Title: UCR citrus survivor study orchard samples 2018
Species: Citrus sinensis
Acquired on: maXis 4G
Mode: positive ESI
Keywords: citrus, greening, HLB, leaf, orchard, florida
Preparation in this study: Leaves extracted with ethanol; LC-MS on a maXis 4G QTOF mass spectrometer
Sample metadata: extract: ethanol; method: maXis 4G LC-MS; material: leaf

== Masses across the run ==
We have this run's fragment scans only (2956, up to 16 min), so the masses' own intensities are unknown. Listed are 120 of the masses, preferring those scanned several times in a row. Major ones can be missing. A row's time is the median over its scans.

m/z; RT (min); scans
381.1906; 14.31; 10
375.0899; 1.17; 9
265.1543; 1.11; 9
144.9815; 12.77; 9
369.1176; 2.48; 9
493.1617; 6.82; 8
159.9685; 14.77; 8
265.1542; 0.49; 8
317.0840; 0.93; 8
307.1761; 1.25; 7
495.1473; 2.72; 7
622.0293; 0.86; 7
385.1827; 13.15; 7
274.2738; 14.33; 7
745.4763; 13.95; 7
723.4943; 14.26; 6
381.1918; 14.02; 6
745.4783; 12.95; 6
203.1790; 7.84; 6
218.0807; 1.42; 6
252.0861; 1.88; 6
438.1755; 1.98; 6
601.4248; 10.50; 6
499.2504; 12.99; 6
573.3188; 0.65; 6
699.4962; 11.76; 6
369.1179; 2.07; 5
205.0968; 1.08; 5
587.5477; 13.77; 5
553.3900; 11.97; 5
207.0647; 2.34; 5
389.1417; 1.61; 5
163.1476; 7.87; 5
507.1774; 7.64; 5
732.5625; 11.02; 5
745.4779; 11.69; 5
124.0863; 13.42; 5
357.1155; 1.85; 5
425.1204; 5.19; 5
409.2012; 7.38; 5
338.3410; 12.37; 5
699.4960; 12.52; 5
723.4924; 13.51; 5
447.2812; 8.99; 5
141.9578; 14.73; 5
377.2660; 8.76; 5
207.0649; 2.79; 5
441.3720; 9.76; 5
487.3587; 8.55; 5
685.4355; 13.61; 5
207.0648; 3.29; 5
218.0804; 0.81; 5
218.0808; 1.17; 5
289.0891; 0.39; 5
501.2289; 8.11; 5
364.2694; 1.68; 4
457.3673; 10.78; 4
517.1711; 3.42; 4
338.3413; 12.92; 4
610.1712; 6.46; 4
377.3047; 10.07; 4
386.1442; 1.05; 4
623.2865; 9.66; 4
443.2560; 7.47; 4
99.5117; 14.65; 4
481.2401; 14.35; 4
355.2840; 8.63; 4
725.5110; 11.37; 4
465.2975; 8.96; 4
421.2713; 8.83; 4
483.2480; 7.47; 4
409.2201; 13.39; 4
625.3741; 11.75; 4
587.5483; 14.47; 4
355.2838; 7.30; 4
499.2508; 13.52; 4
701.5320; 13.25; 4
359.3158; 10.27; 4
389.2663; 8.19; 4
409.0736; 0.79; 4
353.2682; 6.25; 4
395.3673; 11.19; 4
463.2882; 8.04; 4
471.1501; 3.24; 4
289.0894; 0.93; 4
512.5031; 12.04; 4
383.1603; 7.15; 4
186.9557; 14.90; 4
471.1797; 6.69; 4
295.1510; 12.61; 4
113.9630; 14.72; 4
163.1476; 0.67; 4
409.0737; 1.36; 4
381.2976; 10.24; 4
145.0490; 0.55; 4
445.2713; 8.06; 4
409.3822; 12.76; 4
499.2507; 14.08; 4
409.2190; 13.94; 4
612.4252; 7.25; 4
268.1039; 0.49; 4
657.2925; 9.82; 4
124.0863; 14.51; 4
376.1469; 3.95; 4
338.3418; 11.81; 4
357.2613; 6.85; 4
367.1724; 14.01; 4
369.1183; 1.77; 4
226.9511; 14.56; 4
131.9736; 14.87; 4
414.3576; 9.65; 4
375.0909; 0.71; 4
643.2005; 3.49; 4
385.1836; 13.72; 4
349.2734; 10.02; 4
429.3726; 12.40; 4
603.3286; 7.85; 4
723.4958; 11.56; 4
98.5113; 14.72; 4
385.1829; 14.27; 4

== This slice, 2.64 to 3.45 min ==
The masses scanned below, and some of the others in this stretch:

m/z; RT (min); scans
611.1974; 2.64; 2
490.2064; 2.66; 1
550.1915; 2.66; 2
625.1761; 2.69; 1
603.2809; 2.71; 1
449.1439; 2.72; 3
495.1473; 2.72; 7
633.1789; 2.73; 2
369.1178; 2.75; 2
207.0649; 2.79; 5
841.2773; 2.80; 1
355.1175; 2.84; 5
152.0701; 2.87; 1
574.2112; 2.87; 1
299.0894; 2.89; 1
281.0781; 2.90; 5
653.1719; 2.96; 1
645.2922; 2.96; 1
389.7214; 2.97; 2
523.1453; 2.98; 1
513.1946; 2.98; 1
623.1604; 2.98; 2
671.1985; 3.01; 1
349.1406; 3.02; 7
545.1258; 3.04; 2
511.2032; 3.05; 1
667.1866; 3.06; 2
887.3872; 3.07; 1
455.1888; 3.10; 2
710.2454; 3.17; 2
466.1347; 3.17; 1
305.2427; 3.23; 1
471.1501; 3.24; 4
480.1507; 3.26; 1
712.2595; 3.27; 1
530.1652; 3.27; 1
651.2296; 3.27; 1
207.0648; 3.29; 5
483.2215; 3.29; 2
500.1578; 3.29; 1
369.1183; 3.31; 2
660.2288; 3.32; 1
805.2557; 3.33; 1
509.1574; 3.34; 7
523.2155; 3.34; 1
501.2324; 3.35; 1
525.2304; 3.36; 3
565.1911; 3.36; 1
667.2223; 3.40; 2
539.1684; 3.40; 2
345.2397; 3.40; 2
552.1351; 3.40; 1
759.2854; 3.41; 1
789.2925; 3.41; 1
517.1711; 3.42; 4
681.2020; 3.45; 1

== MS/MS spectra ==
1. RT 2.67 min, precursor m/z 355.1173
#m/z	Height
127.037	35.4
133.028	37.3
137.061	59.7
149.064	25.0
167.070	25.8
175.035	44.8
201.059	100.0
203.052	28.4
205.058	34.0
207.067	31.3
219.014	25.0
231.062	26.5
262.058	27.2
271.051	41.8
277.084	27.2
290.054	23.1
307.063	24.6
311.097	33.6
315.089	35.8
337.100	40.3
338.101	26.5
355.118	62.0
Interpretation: Ion formula C20H19O6+; adduct and structure open. This scan alone may not settle the call. Some main peaks are unassigned, so the spectrum may be mixed.

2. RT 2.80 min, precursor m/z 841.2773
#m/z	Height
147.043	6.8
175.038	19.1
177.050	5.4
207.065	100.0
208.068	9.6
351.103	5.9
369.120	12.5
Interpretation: C38H49O21+; most likely C38H48O21 as [M+H]+. No structure assigned. Class: Cinnamic acids and derivatives.
Ranked candidates for C38H48O21 [M+H]+: COc1cc(C=CC(=O)OC2C(O)C(CO)OC2(CO)OCC2(OC3OC(COC(=O)C=Cc4ccccc4)C(O)C(O)C3O)OC(CO)C(O)C2O)cc(OC)c1O (in silico) 9%; COc1cc(C=CC(=O)OCC2OC(OC3(CO)OC(CO)C(OC(=O)C=Cc4ccccc4)C3OC3OC(CO)C(O)C(O)C3O)C(O)C(O)C2O)cc(OC)c1O (in silico) 3%; something else 88%
Annotated peaks: 207.065 C11H11O4+; 175.038 C10H7O3+; 147.043 C9H7O2+

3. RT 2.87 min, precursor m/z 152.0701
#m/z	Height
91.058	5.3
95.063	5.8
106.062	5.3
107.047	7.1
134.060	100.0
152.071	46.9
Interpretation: Likely N-Methylanthranilic Acid, CNc1ccccc1C(=O)O (C8H9NO2, [M+H]+). This scan alone may not settle the call.
Ranked candidates for C8H9NO2 [M+H]+: N-Methylanthranilic Acid, CNc1ccccc1C(=O)O 75%; 1,3-dihydroindole-2,2-diol, OC1(O)Cc2ccccc2N1 4%; something else 21%
Annotated peaks: 152.071 C8H10NO2+ (precursor); 134.060 C8H8NO+ (H2O lost)

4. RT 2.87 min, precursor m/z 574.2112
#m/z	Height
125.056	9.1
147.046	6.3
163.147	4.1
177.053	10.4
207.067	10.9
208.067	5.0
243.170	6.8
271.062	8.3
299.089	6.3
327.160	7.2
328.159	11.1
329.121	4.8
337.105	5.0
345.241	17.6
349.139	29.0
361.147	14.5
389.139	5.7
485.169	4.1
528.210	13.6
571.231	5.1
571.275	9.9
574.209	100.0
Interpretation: Unknown.

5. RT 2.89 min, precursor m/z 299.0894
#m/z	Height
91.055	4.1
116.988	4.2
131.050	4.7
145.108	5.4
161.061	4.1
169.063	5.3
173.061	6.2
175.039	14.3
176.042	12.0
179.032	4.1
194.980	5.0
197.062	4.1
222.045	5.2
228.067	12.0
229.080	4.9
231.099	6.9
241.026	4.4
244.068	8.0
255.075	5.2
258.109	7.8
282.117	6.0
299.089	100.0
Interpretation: Tentative composition C15H16NaO5+. This scan alone may not settle the call.

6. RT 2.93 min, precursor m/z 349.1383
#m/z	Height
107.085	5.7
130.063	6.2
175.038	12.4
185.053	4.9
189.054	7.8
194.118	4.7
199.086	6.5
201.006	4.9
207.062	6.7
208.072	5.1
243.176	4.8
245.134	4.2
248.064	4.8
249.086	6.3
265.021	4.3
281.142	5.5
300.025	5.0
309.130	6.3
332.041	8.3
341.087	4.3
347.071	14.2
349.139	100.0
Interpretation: Tentative composition C20H22NaO4+. This scan alone may not settle the call.

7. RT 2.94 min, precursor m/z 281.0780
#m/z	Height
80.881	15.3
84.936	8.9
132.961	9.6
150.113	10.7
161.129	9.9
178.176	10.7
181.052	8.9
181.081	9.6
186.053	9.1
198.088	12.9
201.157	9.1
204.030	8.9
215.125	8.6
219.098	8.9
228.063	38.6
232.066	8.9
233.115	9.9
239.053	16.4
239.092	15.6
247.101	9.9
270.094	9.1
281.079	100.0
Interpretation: Tentative composition C15H14NaO4+. This scan alone may not settle the call.

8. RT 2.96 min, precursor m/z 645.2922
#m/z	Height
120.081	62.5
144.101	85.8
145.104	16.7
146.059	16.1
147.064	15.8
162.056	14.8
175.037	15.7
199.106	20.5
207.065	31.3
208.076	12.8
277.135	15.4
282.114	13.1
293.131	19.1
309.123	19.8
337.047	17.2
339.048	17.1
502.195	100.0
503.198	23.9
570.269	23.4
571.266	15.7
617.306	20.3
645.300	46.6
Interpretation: Low-mass fragments fit 120.081 C8H10N+. Commonly read as 120.081 (phenylalanine immonium), though other structures fit.

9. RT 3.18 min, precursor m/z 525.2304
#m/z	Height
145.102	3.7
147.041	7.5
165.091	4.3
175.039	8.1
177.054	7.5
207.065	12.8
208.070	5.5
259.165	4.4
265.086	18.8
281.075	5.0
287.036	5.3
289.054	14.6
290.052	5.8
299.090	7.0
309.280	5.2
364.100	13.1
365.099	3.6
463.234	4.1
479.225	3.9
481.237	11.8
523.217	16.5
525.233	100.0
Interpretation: Precursor loses CH2O2 to 479.225. Low-mass fragments fit 145.102 C11H13+.

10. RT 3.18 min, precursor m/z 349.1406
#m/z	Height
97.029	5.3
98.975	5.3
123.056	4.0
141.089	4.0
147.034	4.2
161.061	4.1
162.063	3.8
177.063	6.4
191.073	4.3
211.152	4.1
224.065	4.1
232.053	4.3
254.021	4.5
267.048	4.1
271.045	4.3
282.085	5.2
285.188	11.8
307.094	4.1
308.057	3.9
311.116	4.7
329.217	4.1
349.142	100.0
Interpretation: Tentative composition C20H22NaO4+. This scan alone may not settle the call.

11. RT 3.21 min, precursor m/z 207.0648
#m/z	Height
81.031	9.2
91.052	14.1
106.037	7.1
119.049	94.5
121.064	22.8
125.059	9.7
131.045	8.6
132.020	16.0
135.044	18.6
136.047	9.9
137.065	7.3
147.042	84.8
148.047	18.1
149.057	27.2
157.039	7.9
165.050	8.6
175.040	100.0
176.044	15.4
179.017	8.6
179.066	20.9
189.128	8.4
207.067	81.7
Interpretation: Precursor loses C3H2O3 to 121.064. Low-mass fragments fit 125.059 C7H9O2+.

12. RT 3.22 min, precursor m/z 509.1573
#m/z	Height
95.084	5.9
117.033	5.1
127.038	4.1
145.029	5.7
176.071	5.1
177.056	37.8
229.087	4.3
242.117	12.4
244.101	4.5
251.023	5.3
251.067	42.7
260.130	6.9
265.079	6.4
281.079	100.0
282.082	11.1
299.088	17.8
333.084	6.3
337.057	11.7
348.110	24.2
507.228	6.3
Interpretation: Tentative formulas, best first: C23H29N2O9S+ 0.08.

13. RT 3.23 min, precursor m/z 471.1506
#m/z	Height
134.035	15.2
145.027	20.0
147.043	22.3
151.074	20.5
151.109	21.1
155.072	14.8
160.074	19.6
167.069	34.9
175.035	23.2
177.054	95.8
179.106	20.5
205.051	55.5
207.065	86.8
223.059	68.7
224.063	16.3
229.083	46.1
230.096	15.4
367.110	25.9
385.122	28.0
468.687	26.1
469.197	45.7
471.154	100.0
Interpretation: Precursor loses C12H20O10 to 147.043.

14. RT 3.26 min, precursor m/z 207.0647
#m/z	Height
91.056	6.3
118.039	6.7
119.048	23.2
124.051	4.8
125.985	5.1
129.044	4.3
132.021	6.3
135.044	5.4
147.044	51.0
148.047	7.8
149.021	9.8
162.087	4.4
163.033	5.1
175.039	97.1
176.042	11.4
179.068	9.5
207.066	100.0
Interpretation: [M+H-H2O]+ of C11H12O5; best candidate, uncertain: Sinapic acid, COc1cc(C=CC(=O)O)cc(OC)c1O. This scan alone may not settle the call.
Ranked candidates for C11H12O5 [M+H-H2O]+: Sinapic acid, COc1cc(C=CC(=O)O)cc(OC)c1O 55%; something else 45%
Annotated peaks: 207.066 C11H11O4+ (precursor); 175.039 C10H7O3+ (CH4O lost); 147.044 C9H7O2+ (C2H4O2 lost); 135.044 C8H7O2+ (C3H4O2 lost); 119.048 C8H7O+ (C3H4O3 lost)

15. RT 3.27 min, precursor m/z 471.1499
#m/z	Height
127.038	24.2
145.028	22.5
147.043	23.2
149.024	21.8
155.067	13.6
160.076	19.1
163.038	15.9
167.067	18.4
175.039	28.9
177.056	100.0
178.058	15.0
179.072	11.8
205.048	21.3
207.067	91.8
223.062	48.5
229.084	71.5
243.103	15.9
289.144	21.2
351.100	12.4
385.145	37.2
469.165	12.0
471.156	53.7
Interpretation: Precursor loses C12H20O10 to 147.043.

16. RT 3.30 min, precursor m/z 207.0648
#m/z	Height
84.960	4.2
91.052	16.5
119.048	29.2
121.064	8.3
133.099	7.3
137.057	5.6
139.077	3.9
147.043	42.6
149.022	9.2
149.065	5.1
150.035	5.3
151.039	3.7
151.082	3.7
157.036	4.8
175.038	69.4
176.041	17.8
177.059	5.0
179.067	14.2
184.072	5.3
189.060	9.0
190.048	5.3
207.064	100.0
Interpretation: Likely Sinapic acid, COc1cc(C=CC(=O)O)cc(OC)c1O (C11H12O5, [M+H-H2O]+). Class: Cinnamic acids and derivatives. This scan alone may not settle the call.
Ranked candidates for C11H12O5 [M+H-H2O]+: Sinapic acid, COc1cc(C=CC(=O)O)cc(OC)c1O 79%; something else 21%
Annotated peaks: 207.064 C11H11O4+ (precursor); 175.038 C10H7O3+ (CH4O lost); 151.039 C8H7O3+ (C3H4O lost); 147.043 C9H7O2+ coumaroyl acylium; 121.064 C8H9O+ (C3H2O3 lost); 119.048 C8H7O+ (C3H4O3 lost)

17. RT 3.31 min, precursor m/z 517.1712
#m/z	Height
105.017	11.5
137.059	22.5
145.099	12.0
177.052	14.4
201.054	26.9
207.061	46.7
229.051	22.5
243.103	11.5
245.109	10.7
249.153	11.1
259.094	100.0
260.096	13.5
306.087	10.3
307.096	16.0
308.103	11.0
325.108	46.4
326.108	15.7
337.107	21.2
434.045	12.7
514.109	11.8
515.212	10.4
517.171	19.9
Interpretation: Ion formula C26H29O11+; adduct and structure open. This scan alone may not settle the call.
Annotated peaks: 517.171 C26H29O11+ (precursor); 337.107 C20H17O5+; 325.108 C19H17O5+; 308.103 C19H16O4+•; 307.096 C19H15O4+; 306.087 C19H14O4+•; 259.094 C15H15O4+; 201.054 C12H9O3+; 137.059 C8H9O2+; 105.017 C3H5O4+

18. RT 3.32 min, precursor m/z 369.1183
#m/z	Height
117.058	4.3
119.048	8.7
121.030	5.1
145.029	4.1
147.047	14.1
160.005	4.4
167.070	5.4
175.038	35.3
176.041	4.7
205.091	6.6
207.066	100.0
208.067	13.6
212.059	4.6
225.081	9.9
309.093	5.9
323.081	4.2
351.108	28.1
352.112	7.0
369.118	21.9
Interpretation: Ion formula C17H21O9+; adduct and structure open. This scan alone may not settle the call.

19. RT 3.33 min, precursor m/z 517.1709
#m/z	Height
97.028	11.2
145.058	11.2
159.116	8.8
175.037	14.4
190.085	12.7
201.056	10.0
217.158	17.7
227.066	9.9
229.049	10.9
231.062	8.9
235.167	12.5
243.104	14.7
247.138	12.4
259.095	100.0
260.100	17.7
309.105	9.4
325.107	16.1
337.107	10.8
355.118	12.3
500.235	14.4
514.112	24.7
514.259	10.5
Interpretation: Ion formula C26H29O11+; adduct and structure open. This scan alone may not settle the call.
Annotated peaks: 355.118 C20H19O6+; 337.107 C20H17O5+; 325.107 C19H17O5+; 259.095 C15H15O4+; 229.049 C13H9O4+; 217.158 C15H21O+; 159.116 C12H15+; 97.028 C5H5O2+

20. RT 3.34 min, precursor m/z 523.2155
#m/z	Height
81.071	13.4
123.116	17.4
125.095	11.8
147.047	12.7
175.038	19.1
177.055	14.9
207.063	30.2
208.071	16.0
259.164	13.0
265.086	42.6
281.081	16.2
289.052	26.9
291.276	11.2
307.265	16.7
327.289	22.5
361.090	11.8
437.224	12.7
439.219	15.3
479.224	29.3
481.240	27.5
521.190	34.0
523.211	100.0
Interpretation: Precursor loses CO2 to 479.224. Low-mass fragments fit 123.116 C9H15+.

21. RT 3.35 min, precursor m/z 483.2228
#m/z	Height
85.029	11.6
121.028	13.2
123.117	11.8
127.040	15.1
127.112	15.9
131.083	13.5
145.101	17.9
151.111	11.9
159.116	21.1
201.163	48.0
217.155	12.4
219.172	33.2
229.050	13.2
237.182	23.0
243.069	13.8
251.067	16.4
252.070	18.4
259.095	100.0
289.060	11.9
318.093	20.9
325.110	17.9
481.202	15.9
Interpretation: Precursor loses C12H20O10 to 159.116. Low-mass fragments fit 159.116 C12H15+, 145.101 C11H13+, 127.112 C8H15O+, 123.117 C9H15+, 85.029 C4H5O2+.

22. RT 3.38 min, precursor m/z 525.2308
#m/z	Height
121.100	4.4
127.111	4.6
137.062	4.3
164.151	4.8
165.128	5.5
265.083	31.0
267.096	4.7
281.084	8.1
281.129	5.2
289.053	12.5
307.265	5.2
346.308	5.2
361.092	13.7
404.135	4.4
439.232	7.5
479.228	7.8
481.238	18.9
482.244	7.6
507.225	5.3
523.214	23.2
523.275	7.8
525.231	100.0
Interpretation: Tentative composition C24H38NaO11+. This scan alone may not settle the call.

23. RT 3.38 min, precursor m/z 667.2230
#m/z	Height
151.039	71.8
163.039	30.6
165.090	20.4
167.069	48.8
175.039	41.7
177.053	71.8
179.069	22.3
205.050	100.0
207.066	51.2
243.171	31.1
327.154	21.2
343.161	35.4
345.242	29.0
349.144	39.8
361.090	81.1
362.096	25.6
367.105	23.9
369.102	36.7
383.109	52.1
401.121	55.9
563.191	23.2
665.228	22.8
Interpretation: C31H39O16+; most likely C31H38O16 as [M+H]+. No structure assigned.
Annotated peaks: 401.121 C21H21O8+; 383.109 C21H19O7+; 369.102 C13H21O12+; 367.105 C10H23O14+; 361.090 C18H17O8+; 349.144 C22H21O4+; 345.242 C22H33O3+; 207.066 C11H11O4+; 179.069 C10H11O3+; 175.039 C10H7O3+; 165.090 C10H13O2+; 163.039 C9H7O3+; 151.039 C8H7O3+

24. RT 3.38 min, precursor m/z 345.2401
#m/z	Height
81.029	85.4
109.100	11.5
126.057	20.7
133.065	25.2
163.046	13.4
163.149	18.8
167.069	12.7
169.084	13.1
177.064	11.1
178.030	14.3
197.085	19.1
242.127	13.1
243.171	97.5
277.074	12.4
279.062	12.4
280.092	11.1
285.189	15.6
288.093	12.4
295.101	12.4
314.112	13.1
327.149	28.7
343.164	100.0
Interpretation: Tentative composition C20H34NaO3+. This scan alone may not settle the call. Some main peaks are unassigned, so the spectrum may be mixed.

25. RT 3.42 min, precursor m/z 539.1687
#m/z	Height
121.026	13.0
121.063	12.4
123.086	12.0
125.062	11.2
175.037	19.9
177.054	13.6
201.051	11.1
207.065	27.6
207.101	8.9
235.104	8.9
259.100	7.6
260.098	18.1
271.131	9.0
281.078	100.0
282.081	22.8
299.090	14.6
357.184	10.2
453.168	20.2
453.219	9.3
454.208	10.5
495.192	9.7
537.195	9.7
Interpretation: Ion formula C30H28NaO8+; adduct and structure open. This scan alone may not settle the call.
Annotated peaks: 357.184 C25H25O2+; 299.090 C17H15O5+; 281.078 C15H14NaO4+; 207.101 C12H15O3+; 207.065 C11H11O4+; 201.051 C10H10NaO3+; 177.054 C10H9O3+; 175.037 C8H8NaO3+; 121.026 C5H6NaO2+

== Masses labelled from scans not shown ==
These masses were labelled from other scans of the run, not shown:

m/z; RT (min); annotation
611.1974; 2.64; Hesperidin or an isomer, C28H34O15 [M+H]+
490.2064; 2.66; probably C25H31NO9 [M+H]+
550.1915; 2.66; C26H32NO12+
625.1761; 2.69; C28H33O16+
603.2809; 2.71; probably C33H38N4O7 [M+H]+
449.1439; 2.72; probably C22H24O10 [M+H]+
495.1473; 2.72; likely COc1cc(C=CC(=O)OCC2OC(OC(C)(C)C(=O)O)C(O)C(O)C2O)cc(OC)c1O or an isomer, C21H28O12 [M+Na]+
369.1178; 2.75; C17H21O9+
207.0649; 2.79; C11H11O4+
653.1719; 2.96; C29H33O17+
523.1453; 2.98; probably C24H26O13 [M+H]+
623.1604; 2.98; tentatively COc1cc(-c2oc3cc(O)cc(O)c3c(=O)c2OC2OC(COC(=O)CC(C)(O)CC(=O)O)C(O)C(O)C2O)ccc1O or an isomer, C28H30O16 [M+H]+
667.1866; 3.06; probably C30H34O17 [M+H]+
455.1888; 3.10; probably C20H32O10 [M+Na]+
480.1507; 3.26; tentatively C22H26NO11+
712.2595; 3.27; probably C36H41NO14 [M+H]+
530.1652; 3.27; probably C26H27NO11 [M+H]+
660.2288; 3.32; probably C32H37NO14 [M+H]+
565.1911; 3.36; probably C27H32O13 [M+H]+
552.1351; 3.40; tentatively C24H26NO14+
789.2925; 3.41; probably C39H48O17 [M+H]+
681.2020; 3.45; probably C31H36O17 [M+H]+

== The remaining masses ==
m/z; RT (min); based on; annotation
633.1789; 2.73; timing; probably [M+Na]+ of the molecule that gives 611.1974 (Hesperidin or an isomer)
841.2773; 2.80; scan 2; probably C38H48O21 [M+H]+
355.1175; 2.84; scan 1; probably C20H19O6+ (the spectrum may be mixed)
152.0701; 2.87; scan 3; likely N-Methylanthranilic Acid, C8H9NO2 [M+H]+
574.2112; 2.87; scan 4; no label
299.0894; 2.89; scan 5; tentatively C15H16NaO5+
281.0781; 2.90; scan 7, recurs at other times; tentatively C15H14NaO4+ (perhaps background, or a peak's tail)
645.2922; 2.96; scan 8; no label
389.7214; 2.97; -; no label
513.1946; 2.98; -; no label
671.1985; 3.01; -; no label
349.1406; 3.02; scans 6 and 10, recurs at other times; tentatively C20H22NaO4+ (perhaps background, or a peak's tail)
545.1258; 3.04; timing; probably [M+Na]+ of the molecule that gives 523.1453 (C24H26O13)
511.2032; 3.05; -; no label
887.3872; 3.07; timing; probably [2M+Na]+ of the molecule that gives 455.1888 (C20H32O10)
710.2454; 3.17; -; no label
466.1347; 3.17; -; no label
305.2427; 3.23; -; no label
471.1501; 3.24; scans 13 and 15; no label
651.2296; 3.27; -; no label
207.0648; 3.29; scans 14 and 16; likely Sinapic acid, C11H12O5 [M+H-H2O]+
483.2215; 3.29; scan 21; no label
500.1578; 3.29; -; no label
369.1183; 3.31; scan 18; probably C17H21O9+
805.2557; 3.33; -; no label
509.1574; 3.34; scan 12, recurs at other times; no label (perhaps background, or a peak's tail)
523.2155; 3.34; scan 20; no label
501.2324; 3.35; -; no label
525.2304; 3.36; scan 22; tentatively C24H38NaO11+
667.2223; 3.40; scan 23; probably C31H38O16 [M+H]+
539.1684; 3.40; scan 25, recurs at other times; probably C30H28NaO8+ (perhaps background, or a peak's tail)
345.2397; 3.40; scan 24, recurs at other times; tentatively C20H34NaO3+ (the spectrum may be mixed) (perhaps background, or a peak's tail)
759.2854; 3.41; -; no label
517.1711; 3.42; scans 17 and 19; probably C26H29O11+

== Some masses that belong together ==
- At 2.64 min, 2 masses probably come from one molecule, Hesperidin or an isomer (C28H34O15): 611.1974 [M+H]+ and 633.1789 [M+Na]+.
- At 2.98 min, 2 masses probably come from one molecule, C24H26O13: 523.1453 [M+H]+ and 545.1258 [M+Na]+.
- At 3.10 min, 2 masses probably come from one molecule, C20H32O10: 455.1888 [M+Na]+ and 887.3872 [2M+Na]+.